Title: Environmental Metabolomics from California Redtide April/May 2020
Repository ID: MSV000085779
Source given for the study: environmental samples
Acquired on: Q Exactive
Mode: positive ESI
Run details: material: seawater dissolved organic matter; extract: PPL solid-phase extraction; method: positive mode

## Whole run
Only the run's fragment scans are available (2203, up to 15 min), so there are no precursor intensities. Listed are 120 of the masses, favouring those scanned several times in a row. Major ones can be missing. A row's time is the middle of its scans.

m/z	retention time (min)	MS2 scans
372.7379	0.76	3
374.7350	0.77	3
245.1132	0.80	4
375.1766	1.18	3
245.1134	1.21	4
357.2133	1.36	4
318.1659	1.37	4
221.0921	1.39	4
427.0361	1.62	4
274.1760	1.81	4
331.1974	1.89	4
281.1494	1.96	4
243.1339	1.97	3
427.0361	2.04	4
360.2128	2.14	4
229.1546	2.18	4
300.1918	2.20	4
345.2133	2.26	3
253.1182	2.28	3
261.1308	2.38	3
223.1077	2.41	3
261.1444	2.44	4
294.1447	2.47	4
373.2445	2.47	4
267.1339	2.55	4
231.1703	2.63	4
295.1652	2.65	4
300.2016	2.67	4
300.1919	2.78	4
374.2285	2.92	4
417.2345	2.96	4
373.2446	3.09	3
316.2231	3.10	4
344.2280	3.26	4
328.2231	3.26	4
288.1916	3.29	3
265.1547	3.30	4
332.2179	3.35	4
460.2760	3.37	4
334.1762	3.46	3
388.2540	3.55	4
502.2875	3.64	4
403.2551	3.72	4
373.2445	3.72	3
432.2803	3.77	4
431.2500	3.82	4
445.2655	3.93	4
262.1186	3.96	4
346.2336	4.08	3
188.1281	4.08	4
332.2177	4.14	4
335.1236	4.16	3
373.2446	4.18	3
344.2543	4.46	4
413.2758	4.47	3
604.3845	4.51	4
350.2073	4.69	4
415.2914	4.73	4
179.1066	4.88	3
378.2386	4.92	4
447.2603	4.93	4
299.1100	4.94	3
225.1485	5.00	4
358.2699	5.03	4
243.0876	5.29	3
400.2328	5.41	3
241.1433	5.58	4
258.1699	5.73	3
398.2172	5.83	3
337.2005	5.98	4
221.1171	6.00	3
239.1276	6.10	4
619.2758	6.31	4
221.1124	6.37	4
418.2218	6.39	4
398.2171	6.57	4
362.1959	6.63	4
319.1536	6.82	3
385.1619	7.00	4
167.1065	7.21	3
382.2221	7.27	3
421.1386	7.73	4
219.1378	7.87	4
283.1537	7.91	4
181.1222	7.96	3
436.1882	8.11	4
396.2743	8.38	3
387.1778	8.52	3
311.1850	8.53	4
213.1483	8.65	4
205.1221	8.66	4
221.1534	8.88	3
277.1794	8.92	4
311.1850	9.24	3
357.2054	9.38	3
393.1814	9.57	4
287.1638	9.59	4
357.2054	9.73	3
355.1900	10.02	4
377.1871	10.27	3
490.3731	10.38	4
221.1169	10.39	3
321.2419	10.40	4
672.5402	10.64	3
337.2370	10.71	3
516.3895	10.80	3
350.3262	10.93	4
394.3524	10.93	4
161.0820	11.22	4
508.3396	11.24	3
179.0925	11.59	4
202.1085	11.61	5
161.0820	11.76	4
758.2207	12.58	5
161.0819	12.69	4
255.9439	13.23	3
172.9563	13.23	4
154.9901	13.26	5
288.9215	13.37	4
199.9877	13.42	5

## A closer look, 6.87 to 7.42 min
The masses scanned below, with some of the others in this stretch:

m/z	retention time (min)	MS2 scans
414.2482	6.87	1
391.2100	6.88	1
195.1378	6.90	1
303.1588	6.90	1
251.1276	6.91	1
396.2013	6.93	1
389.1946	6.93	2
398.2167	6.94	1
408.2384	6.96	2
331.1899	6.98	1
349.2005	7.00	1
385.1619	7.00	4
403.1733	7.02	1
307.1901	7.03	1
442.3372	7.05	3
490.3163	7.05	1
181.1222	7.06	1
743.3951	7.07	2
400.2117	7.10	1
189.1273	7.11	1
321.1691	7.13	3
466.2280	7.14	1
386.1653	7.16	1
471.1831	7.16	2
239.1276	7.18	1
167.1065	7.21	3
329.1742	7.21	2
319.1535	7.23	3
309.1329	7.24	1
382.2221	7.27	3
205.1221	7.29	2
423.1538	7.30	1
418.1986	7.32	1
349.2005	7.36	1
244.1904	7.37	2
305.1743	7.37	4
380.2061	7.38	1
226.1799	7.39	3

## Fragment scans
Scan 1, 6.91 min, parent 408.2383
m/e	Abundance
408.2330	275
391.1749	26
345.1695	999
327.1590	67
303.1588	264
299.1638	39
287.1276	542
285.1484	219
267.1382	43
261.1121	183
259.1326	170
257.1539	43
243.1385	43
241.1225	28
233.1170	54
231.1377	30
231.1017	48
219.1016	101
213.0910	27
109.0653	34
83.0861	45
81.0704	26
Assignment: Best ion formula, uncertain: C22H34NO6+. Another ion of the same compound would help confirm this.
Peak formulas, by exact mass:
345.1695 C20H25O5+
327.1590 C20H23O4+
303.1588 C18H23O4+
261.1121 C15H17O4+
259.1326 C16H19O3+
257.1539 C17H21O2+
243.1385 C16H19O2+
233.1170 C14H17O3+
231.1017 C14H15O3+
219.1016 C13H15O3+
83.0861 C6H11+

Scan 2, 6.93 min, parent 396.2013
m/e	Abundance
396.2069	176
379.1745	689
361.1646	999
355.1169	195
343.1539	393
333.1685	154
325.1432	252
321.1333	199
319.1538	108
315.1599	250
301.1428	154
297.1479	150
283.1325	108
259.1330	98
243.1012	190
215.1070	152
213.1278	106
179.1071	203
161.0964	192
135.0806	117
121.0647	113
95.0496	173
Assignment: Ion C20H30NO7+, likely [M+NH4]+ of C20H26O7; structure open.
Peak formulas, by exact mass:
396.2069 C20H30NO7+ precursor
379.1745 C20H27O7+ loss of NH3
361.1646 C20H25O6+ loss of H2O + NH3
343.1539 C20H23O5+ loss of 2 H2O + NH3
325.1432 C20H21O4+
321.1333 C17H21O6+ loss of C3H9NO
319.1538 C18H23O5+ loss of C2H7NO2
315.1599 C19H23O4+
301.1428 C18H21O4+
297.1479 C19H21O3+
283.1325 C18H19O3+
259.1330 C16H19O3+
215.1070 C14H15O2+
213.1278 C15H17O+
179.1071 C11H15O2+
161.0964 C11H13O+
135.0806 C9H11O+
121.0647 C8H9O+
95.0496 C6H7O+

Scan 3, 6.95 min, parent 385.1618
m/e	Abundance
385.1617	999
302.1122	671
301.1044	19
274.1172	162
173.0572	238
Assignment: Best ion formula, uncertain: C20H26NaO6+.
Peak formulas, by exact mass:
385.1617 C20H26NaO6+ precursor
302.1122 C15H19NaO5+•
274.1172 C14H19NaO4+•
173.0572 C9H10NaO2+

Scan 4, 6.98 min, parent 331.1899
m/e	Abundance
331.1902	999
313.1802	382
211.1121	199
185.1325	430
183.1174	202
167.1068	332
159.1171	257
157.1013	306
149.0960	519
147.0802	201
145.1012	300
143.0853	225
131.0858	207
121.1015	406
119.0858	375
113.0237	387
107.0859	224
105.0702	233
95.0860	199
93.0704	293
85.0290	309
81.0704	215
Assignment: The ion is C20H27O4+.
Peak formulas, by exact mass:
331.1902 C20H27O4+ precursor
313.1802 C20H25O3+ loss of H2O
211.1121 C15H15O+
185.1325 C14H17+
183.1174 C14H15+
167.1068 C10H15O2+
159.1171 C12H15+
157.1013 C12H13+
149.0960 C10H13O+
147.0802 C10H11O+
145.1012 C11H13+
143.0853 C11H11+
131.0858 C10H11+
121.1015 C9H13+
119.0858 C9H11+
113.0237 C5H5O3+
107.0859 C8H11+
105.0702 C8H9+
95.0860 C7H11+
93.0704 C7H9+
85.0290 C4H5O2+
81.0704 C6H9+

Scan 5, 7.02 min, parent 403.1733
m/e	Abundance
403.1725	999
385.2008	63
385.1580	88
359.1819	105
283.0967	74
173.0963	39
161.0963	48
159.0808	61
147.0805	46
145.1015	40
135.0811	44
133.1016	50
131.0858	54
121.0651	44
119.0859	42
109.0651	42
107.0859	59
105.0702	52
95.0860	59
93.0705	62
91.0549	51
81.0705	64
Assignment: Best ion formula, uncertain: C20H28NaO7+.
Peak formulas, by exact mass:
403.1725 C20H28NaO7+ precursor
283.0967 C17H15O4+
173.0963 C12H13O+
161.0963 C11H13O+
159.0808 C11H11O+
147.0805 C10H11O+
145.1015 C11H13+
135.0811 C9H11O+
133.1016 C10H13+
131.0858 C10H11+
121.0651 C8H9O+
119.0859 C9H11+
109.0651 C7H9O+
107.0859 C8H11+
105.0702 C8H9+
95.0860 C7H11+
93.0705 C7H9+
91.0549 C7H7+
81.0705 C6H9+

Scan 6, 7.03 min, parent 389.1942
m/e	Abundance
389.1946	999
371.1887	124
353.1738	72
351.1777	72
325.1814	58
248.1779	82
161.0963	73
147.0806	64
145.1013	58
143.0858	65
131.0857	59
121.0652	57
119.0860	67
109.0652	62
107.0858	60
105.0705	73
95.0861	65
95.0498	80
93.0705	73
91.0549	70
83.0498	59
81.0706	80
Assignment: Best ion formula, uncertain: C22H29O6+. This scan alone may not settle the call.
Peak formulas, by exact mass:
389.1946 C22H29O6+ precursor
325.1814 C21H25O3+ loss of CH2O2 + H2O
248.1779 C16H24O2+•
161.0963 C11H13O+
147.0806 C10H11O+
145.1013 C11H13+
143.0858 C11H11+
131.0857 C10H11+
121.0652 C8H9O+
119.0860 C9H11+
109.0652 C7H9O+
107.0858 C8H11+
105.0705 C8H9+
95.0861 C7H11+
95.0498 C6H7O+
93.0705 C7H9+
91.0549 C7H7+
83.0498 C5H7O+
81.0706 C6H9+

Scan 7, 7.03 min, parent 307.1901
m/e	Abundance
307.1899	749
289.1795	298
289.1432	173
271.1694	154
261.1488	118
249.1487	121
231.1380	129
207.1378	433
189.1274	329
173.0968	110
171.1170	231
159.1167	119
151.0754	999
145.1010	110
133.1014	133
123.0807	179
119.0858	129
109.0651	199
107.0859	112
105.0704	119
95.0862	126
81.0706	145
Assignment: The ion is C18H27O4+.
Peak formulas, by exact mass:
307.1899 C18H27O4+ precursor
289.1795 C18H25O3+ loss of H2O
271.1694 C18H23O2+ loss of 2 H2O
261.1488 C16H21O3+ loss of C2H6O
249.1487 C15H21O3+ loss of C3H6O
231.1380 C15H19O2+ loss of C3H8O2
207.1378 C13H19O2+
189.1274 C13H17O+
173.0968 C12H13O+
171.1170 C13H15+
159.1167 C12H15+
151.0754 C9H11O2+
145.1010 C11H13+
133.1014 C10H13+
123.0807 C8H11O+
119.0858 C9H11+
109.0651 C7H9O+
107.0859 C8H11+
105.0704 C8H9+
95.0862 C7H11+
81.0706 C6H9+

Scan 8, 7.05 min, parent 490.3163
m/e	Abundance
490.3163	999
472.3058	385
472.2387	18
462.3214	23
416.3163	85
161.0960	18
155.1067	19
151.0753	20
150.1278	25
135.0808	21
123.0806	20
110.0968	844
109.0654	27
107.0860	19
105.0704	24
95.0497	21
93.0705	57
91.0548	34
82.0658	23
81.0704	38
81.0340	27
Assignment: The ion is C28H44NO6+.
Peak formulas, by exact mass:
490.3163 C28H44NO6+ precursor
472.3058 C28H42NO5+ loss of H2O
416.3163 C26H42NO3+ loss of C2H2O3
110.0968 C7H12N+
93.0705 C7H9+
81.0704 C6H9+

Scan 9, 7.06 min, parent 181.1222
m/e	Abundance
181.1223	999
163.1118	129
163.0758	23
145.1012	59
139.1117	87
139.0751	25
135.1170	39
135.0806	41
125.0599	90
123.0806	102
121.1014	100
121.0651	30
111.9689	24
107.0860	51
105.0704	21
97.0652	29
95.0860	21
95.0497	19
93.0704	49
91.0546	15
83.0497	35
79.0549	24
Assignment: The ion is C11H17O2+.
Peak formulas, by exact mass:
181.1223 C11H17O2+ precursor
163.1118 C11H15O+ loss of H2O
145.1012 C11H13+ loss of 2 H2O
139.1117 C9H15O+ loss of C2H2O
139.0751 C8H11O2+ loss of C3H6
135.1170 C10H15+ loss of CH2O2
135.0806 C9H11O+ loss of C2H6O
125.0599 C7H9O2+ loss of C4H8
123.0806 C8H11O+ loss of C3H6O
121.1014 C9H13+ loss of C2H4O2
121.0651 C8H9O+ loss of C3H8O
107.0860 C8H11+ loss of C3H6O2
105.0704 C8H9+ loss of C3H8O2
97.0652 C6H9O+ loss of C5H8O
95.0860 C7H11+ loss of C4H6O2
95.0497 C6H7O+ loss of C5H10O
93.0704 C7H9+ loss of C4H8O2
91.0546 C7H7+ loss of C4H10O2
83.0497 C5H7O+ loss of C6H10O
79.0549 C6H7+

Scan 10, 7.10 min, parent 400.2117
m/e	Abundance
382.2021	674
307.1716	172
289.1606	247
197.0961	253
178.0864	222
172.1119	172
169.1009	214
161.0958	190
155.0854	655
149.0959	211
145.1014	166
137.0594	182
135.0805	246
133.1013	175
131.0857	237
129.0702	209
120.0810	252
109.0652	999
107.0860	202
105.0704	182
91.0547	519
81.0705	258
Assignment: The ion is C23H30NO5+.
Peak formulas, by exact mass:
382.2021 C23H28NO4+ loss of H2O
197.0961 C14H13O+
178.0864 C10H12NO2+
172.1119 C12H14N+
169.1009 C13H13+
161.0958 C11H13O+
155.0854 C12H11+
149.0959 C10H13O+
145.1014 C11H13+
137.0594 C8H9O2+
135.0805 C9H11O+
133.1013 C10H13+
131.0857 C10H11+
129.0702 C10H9+
120.0810 C8H10N+
109.0652 C7H9O+
107.0860 C8H11+
105.0704 C8H9+
91.0547 C7H7+
81.0705 C6H9+

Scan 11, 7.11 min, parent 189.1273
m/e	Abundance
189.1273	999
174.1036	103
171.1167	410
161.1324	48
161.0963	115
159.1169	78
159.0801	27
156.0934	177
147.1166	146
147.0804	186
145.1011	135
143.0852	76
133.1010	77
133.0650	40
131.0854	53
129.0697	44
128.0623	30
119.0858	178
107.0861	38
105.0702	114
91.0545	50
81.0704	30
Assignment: The ion is C13H17O+.
Peak formulas, by exact mass:
189.1273 C13H17O+ precursor
174.1036 C12H14O+•
171.1167 C13H15+ loss of H2O
161.1324 C12H17+ loss of CO
161.0963 C11H13O+ loss of C2H4
159.1169 C12H15+ loss of CH2O
159.0801 C11H11O+ loss of C2H6
156.0934 C12H12+•
147.1166 C11H15+ loss of C2H2O
147.0804 C10H11O+ loss of C3H6
145.1011 C11H13+ loss of C2H4O
143.0852 C11H11+ loss of C2H6O
133.1010 C10H13+ loss of C3H4O
133.0650 C9H9O+ loss of C4H8
131.0854 C10H11+ loss of C3H6O
129.0697 C10H9+ loss of C3H8O
119.0858 C9H11+ loss of C4H6O
107.0861 C8H11+ loss of C5H6O
105.0702 C8H9+ loss of C5H8O
91.0545 C7H7+ loss of C6H10O
81.0704 C6H9+

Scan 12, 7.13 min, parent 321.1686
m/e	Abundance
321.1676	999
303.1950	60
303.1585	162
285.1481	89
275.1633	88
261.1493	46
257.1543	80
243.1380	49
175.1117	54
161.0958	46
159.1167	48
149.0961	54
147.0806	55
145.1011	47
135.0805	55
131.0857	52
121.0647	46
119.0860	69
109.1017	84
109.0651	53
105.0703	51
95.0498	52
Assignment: Neutral losses: H2O to 303.1585, 2 H2O to 285.1481, CH2O2 to 275.1633, CH2O2 + H2O to 257.1543. Low-mass fragments fit 159.1167 C12H15+, 149.0961 C10H13O+, 145.1011 C11H13+, 135.0805 C9H11O+, 131.0857 C10H11+, 121.0647 C8H9O+, 119.0860 C9H11+, 109.1017 C8H13+, 109.0651 C7H9O+, 105.0703 C8H9+, 95.0498 C6H7O+.

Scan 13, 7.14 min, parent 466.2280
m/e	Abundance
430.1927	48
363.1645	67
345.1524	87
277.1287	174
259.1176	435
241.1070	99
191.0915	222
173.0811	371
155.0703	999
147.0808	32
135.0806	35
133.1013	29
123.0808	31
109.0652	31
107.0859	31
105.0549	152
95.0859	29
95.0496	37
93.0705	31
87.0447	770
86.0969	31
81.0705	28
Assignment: [M+NH4]+ of C20H32O11, probably CC(O)CC(=O)OC(C)CC(=O)OC(C)CC(=O)OC(C)CC(=O)OC(C)CC(=O)O.
Peak formulas, by exact mass:
363.1645 C16H27O9+
277.1287 C12H21O7+
259.1176 C12H19O6+
241.1070 C12H17O5+
191.0915 C8H15O5+
173.0811 C8H13O4+
155.0703 C8H11O3+
105.0549 C4H9O3+
87.0447 C4H7O2+
Possible structures for C20H32O11 [M+NH4]+ (probability):
CC(O)CC(=O)OC(C)CC(=O)OC(C)CC(=O)OC(C)CC(=O)OC(C)CC(=O)O (0.72)
other (0.28)

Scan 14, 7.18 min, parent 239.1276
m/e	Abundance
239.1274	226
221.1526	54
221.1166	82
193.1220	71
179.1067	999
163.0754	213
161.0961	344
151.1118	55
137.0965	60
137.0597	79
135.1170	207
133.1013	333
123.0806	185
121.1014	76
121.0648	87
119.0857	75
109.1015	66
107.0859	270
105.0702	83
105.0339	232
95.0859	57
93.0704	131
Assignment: Level 3: related to the [M+H]+ ion of Loliolide, CC1(C)CC(O)CC2(C)OC(=O)C=C12, with +C2H2O (+42.0106 Da). So [M+H]+ of C13H18O4. Suggests an acetyl group added. Treat the relationship as a lead only.
Peak formulas, by exact mass:
239.1274 C13H19O4+ precursor
221.1166 C13H17O3+ loss of H2O
193.1220 C12H17O2+ loss of CH2O2
179.1067 C11H15O2+ loss of C2H4O2
163.0754 C10H11O2+ loss of C3H8O2
161.0961 C11H13O+ loss of C2H6O3
151.1118 C10H15O+ loss of C3H4O3
137.0965 C9H13O+
137.0597 C8H9O2+
135.1170 C10H15+
133.1013 C10H13+
123.0806 C8H11O+
121.0648 C8H9O+
119.0857 C9H11+
109.1015 C8H13+
107.0859 C8H11+
105.0702 C8H9+
95.0859 C7H11+
93.0704 C7H9+

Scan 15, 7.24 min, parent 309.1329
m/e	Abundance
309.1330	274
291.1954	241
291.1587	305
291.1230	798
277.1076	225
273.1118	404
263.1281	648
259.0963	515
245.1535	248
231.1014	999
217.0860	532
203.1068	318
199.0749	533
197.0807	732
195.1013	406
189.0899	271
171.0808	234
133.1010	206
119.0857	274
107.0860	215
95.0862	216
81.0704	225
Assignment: The ion is C16H21O6+.
Peak formulas, by exact mass:
309.1330 C16H21O6+ precursor
291.1230 C16H19O5+ loss of H2O
277.1076 C15H17O5+ loss of CH4O
273.1118 C16H17O4+ loss of 2 H2O
263.1281 C15H19O4+ loss of CH2O2
259.0963 C15H15O4+
231.1014 C14H15O3+ loss of C2H6O3
217.0860 C13H13O3+ loss of C3H8O3
203.1068 C13H15O2+
199.0749 C13H11O2+
197.0807 C10H13O4+
195.1013 C11H15O3+
171.0808 C12H11O+
133.1010 C10H13+
119.0857 C9H11+
107.0860 C8H11+
95.0862 C7H11+
81.0704 C6H9+

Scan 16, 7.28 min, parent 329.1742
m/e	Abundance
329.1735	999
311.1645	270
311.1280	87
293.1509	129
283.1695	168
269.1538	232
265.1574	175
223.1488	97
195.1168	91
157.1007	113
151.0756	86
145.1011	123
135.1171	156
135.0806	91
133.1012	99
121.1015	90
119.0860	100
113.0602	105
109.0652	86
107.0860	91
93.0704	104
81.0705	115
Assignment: The ion is C20H25O4+.
Peak formulas, by exact mass:
329.1735 C20H25O4+ precursor
311.1645 C20H23O3+ loss of H2O
283.1695 C19H23O2+ loss of CH2O2
269.1538 C18H21O2+ loss of C2H4O2
223.1488 C17H19+
195.1168 C15H15+
157.1007 C12H13+
151.0756 C9H11O2+
145.1011 C11H13+
135.1171 C10H15+
135.0806 C9H11O+
133.1012 C10H13+
121.1015 C9H13+
119.0860 C9H11+
113.0602 C6H9O2+
109.0652 C7H9O+
107.0860 C8H11+
93.0704 C7H9+
81.0705 C6H9+
Possible structures for C20H24O4 [M+H]+ (probability):
Crocetin, CC(C=CC=C(C)C(=O)O)=CC=CC=C(C)C=CC=C(C)C(=O)O (0.12)
other (0.88)

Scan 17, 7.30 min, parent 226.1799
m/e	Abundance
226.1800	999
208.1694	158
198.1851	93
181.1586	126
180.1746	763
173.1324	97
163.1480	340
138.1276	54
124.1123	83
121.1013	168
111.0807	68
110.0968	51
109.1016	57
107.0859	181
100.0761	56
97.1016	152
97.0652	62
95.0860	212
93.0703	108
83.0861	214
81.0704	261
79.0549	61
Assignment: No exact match. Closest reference: Brassylic acid, O=C(O)CCCCCCCCCCCC(=O)O ([M+H-H2O]+ 227.1642), shifted by -0.9840 (+HN -O). Ion formula C13H24NO2+. Most simply O replaced by NH (such as acid to amide), position undetermined. Treat the relationship as a lead only.
Peak formulas, by exact mass:
226.1800 C13H24NO2+ precursor
208.1694 C13H22NO+ loss of H2O
181.1586 C12H21O+ loss of CH3NO
180.1746 C12H22N+ loss of CH2O2
173.1324 C13H17+ loss of 2 H2O + NH3
163.1480 C12H19+ loss of CH5NO2
138.1276 C9H16N+ loss of C4H8O2
124.1123 C8H14N+
121.1013 C9H13+
111.0807 C7H11O+
110.0968 C7H12N+
109.1016 C8H13+
107.0859 C8H11+
100.0761 C5H10NO+
97.1016 C7H13+
97.0652 C6H9O+
95.0860 C7H11+
93.0703 C7H9+
83.0861 C6H11+
81.0704 C6H9+
79.0549 C6H7+

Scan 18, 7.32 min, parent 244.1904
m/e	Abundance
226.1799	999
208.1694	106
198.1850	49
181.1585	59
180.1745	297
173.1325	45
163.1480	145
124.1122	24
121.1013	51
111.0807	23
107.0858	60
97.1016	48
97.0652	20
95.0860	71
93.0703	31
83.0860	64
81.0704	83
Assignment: Ion C13H26NO3+, likely [M+H]+ of C13H25NO3; structure open.
Peak formulas, by exact mass:
226.1799 C13H24NO2+ loss of H2O
208.1694 C13H22NO+ loss of 2 H2O
198.1850 C12H24NO+ loss of CH2O2
181.1585 C12H21O+ loss of CH5NO2
180.1745 C12H22N+ loss of CH2O2 + H2O
173.1325 C13H17+
163.1480 C12H19+
121.1013 C9H13+
107.0858 C8H11+
97.1016 C7H13+
95.0860 C7H11+
83.0860 C6H11+
81.0704 C6H9+
Possible structures for C13H25NO3 [M+H]+ (probability):
13-amino-13-oxotridecanoic acid, NC(=O)CCCCCCCCCCCC(=O)O (in silico) (0.21)
other (0.79)

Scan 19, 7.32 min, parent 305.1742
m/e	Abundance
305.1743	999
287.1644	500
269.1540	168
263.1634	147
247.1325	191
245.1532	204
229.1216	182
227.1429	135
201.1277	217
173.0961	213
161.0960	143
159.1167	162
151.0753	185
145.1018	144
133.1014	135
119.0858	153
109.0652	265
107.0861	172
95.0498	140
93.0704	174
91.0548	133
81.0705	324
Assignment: The ion is C18H25O4+.
Peak formulas, by exact mass:
305.1743 C18H25O4+ precursor
287.1644 C18H23O3+ loss of H2O
269.1540 C18H21O2+ loss of 2 H2O
247.1325 C15H19O3+ loss of C3H6O
245.1532 C16H21O2+ loss of C2H4O2
227.1429 C16H19O+ loss of C2H6O3
201.1277 C14H17O+
173.0961 C12H13O+
161.0960 C11H13O+
159.1167 C12H15+
151.0753 C9H11O2+
145.1018 C11H13+
133.1014 C10H13+
119.0858 C9H11+
109.0652 C7H9O+
107.0861 C8H11+
95.0498 C6H7O+
93.0704 C7H9+
91.0548 C7H7+
81.0705 C6H9+

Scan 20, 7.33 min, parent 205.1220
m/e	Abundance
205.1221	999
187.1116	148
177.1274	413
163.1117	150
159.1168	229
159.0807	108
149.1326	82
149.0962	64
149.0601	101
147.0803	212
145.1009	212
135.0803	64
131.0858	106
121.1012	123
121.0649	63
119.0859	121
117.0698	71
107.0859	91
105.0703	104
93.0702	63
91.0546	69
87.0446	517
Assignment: The ion is C13H17O2+.
Peak formulas, by exact mass:
205.1221 C13H17O2+ precursor
187.1116 C13H15O+ loss of H2O
177.1274 C12H17O+ loss of CO
163.1117 C11H15O+ loss of C2H2O
159.1168 C12H15+ loss of CH2O2
159.0807 C11H11O+ loss of C2H6O
149.1326 C11H17+ loss of C2O2
149.0962 C10H13O+ loss of C3H4O
149.0601 C9H9O2+ loss of C4H8
147.0803 C10H11O+ loss of C3H6O
145.1009 C11H13+ loss of C2H4O2
135.0803 C9H11O+ loss of C4H6O
131.0858 C10H11+ loss of C3H6O2
121.1012 C9H13+ loss of C4H4O2
121.0649 C8H9O+ loss of C5H8O
119.0859 C9H11+ loss of C4H6O2
117.0698 C9H9+ loss of C4H8O2
107.0859 C8H11+ loss of C5H6O2
105.0703 C8H9+
93.0702 C7H9+
91.0546 C7H7+
87.0446 C4H7O2+

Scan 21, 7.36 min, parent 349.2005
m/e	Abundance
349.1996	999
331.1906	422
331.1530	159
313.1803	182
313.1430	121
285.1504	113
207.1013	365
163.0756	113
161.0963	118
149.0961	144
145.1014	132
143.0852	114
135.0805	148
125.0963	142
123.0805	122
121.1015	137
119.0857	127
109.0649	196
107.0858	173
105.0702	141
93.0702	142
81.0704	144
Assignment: The ion is C20H29O5+.
Peak formulas, by exact mass:
349.1996 C20H29O5+ precursor
331.1906 C20H27O4+ loss of H2O
313.1803 C20H25O3+ loss of 2 H2O
207.1013 C12H15O3+
163.0756 C10H11O2+
161.0963 C11H13O+
149.0961 C10H13O+
145.1014 C11H13+
143.0852 C11H11+
135.0805 C9H11O+
125.0963 C8H13O+
123.0805 C8H11O+
121.1015 C9H13+
119.0857 C9H11+
109.0649 C7H9O+
107.0858 C8H11+
105.0702 C8H9+
93.0702 C7H9+
81.0704 C6H9+

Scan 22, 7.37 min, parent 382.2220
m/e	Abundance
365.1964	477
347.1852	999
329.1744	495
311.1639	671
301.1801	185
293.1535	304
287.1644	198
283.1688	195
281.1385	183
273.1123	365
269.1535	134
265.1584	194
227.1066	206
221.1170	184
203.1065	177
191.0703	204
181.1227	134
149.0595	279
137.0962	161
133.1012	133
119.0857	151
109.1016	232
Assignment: Ion C20H32NO6+, likely [M+NH4]+ of C20H28O6; structure open.
Peak formulas, by exact mass:
365.1964 C20H29O6+ loss of NH3
347.1852 C20H27O5+ loss of H2O + NH3
329.1744 C20H25O4+ loss of 2 H2O + NH3
311.1639 C20H23O3+
301.1801 C19H25O3+
293.1535 C20H21O2+
287.1644 C18H23O3+
283.1688 C19H23O2+
281.1385 C15H21O5+
269.1535 C18H21O2+
265.1584 C19H21O+
221.1170 C13H17O3+
203.1065 C13H15O2+
191.0703 C11H11O3+
181.1227 C11H17O2+
149.0595 C9H9O2+
137.0962 C9H13O+
133.1012 C10H13+
119.0857 C9H11+
109.1016 C8H13+

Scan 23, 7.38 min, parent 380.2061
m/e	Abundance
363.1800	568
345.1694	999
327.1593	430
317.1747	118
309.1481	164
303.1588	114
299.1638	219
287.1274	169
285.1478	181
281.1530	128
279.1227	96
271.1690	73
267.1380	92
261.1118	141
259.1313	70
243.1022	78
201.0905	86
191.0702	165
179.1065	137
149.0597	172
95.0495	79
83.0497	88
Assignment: Ion C20H30NO6+, likely [M+NH4]+ of C20H26O6; structure open.
Peak formulas, by exact mass:
363.1800 C20H27O6+ loss of NH3
345.1694 C20H25O5+ loss of H2O + NH3
327.1593 C20H23O4+ loss of 2 H2O + NH3
317.1747 C19H25O4+ loss of CH5NO2
309.1481 C20H21O3+
303.1588 C18H23O4+ loss of C2H7NO2
299.1638 C19H23O3+
287.1274 C17H19O4+
281.1530 C19H21O2+
279.1227 C15H19O5+
271.1690 C18H23O2+
267.1380 C18H19O2+
261.1118 C15H17O4+
201.0905 C13H13O2+
191.0702 C11H11O3+
179.1065 C11H15O2+
149.0597 C9H9O2+
95.0495 C6H7O+
83.0497 C5H7O+

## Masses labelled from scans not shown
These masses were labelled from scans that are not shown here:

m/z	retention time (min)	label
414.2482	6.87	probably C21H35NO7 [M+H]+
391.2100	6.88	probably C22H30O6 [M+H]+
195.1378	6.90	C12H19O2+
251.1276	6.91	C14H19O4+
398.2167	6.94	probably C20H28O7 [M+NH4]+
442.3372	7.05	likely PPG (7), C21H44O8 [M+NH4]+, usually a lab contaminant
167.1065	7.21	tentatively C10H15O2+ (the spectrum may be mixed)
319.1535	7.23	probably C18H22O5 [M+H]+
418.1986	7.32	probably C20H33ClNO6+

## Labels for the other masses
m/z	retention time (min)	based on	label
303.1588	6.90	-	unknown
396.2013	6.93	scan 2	probably C20H26O7 [M+NH4]+
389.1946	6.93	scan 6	tentatively C22H29O6+
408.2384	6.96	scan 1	tentatively C22H34NO6+
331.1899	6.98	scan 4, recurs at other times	C20H27O4+ (perhaps background, or a peak's tail)
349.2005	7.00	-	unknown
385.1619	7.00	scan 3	tentatively C20H26NaO6+
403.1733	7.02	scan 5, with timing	probably [M+Na]+ of the molecule that gives 398.2167 (C20H28O7)
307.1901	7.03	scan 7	C18H27O4+
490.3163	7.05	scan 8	C28H44NO6+
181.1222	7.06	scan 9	C11H17O2+
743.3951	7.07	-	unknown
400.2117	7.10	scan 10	C23H30NO5+
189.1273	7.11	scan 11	C13H17O+
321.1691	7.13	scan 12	unknown
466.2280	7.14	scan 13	likely CC(O)CC(=O)OC(C)CC(=O)OC(C)CC(=O)OC(C)CC(=O)OC(C)CC(=O)O, C20H32O11 [M+NH4]+
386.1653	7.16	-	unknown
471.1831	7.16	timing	probably [M+Na]+ of the molecule that gives 466.2280 (C20H32O11)
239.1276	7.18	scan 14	probably C13H18O4 [M+H]+
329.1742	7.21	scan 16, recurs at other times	C20H25O4+ (perhaps background, or a peak's tail)
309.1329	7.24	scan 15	C16H21O6+
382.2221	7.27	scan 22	probably C20H28O6 [M+NH4]+
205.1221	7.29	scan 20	C13H17O2+
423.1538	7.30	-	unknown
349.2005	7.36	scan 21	C20H29O5+
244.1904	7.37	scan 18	probably C13H25NO3 [M+H]+
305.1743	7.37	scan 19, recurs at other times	C18H25O4+ (perhaps background, or a peak's tail)
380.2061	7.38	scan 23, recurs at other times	probably C20H26O6 [M+NH4]+ (perhaps background, or a peak's tail)
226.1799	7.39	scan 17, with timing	probably [M+H-H2O]+ of the molecule that gives 244.1904 (C13H25NO3)

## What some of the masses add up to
- At 6.94 min, 2 masses probably come from one molecule, C20H28O7: 398.2167 [M+NH4]+ and 403.1733 [M+Na]+.
- At 7.14 min, 2 masses probably come from one molecule, likely CC(O)CC(=O)OC(C)CC(=O)OC(C)CC(=O)OC(C)CC(=O)OC(C)CC(=O)O (C20H32O11): 466.2280 [M+NH4]+ and 471.1831 [M+Na]+.
- At 7.37 min, 2 masses probably come from one molecule, C13H25NO3: 244.1904 [M+H]+ and 226.1799 [M+H-H2O]+.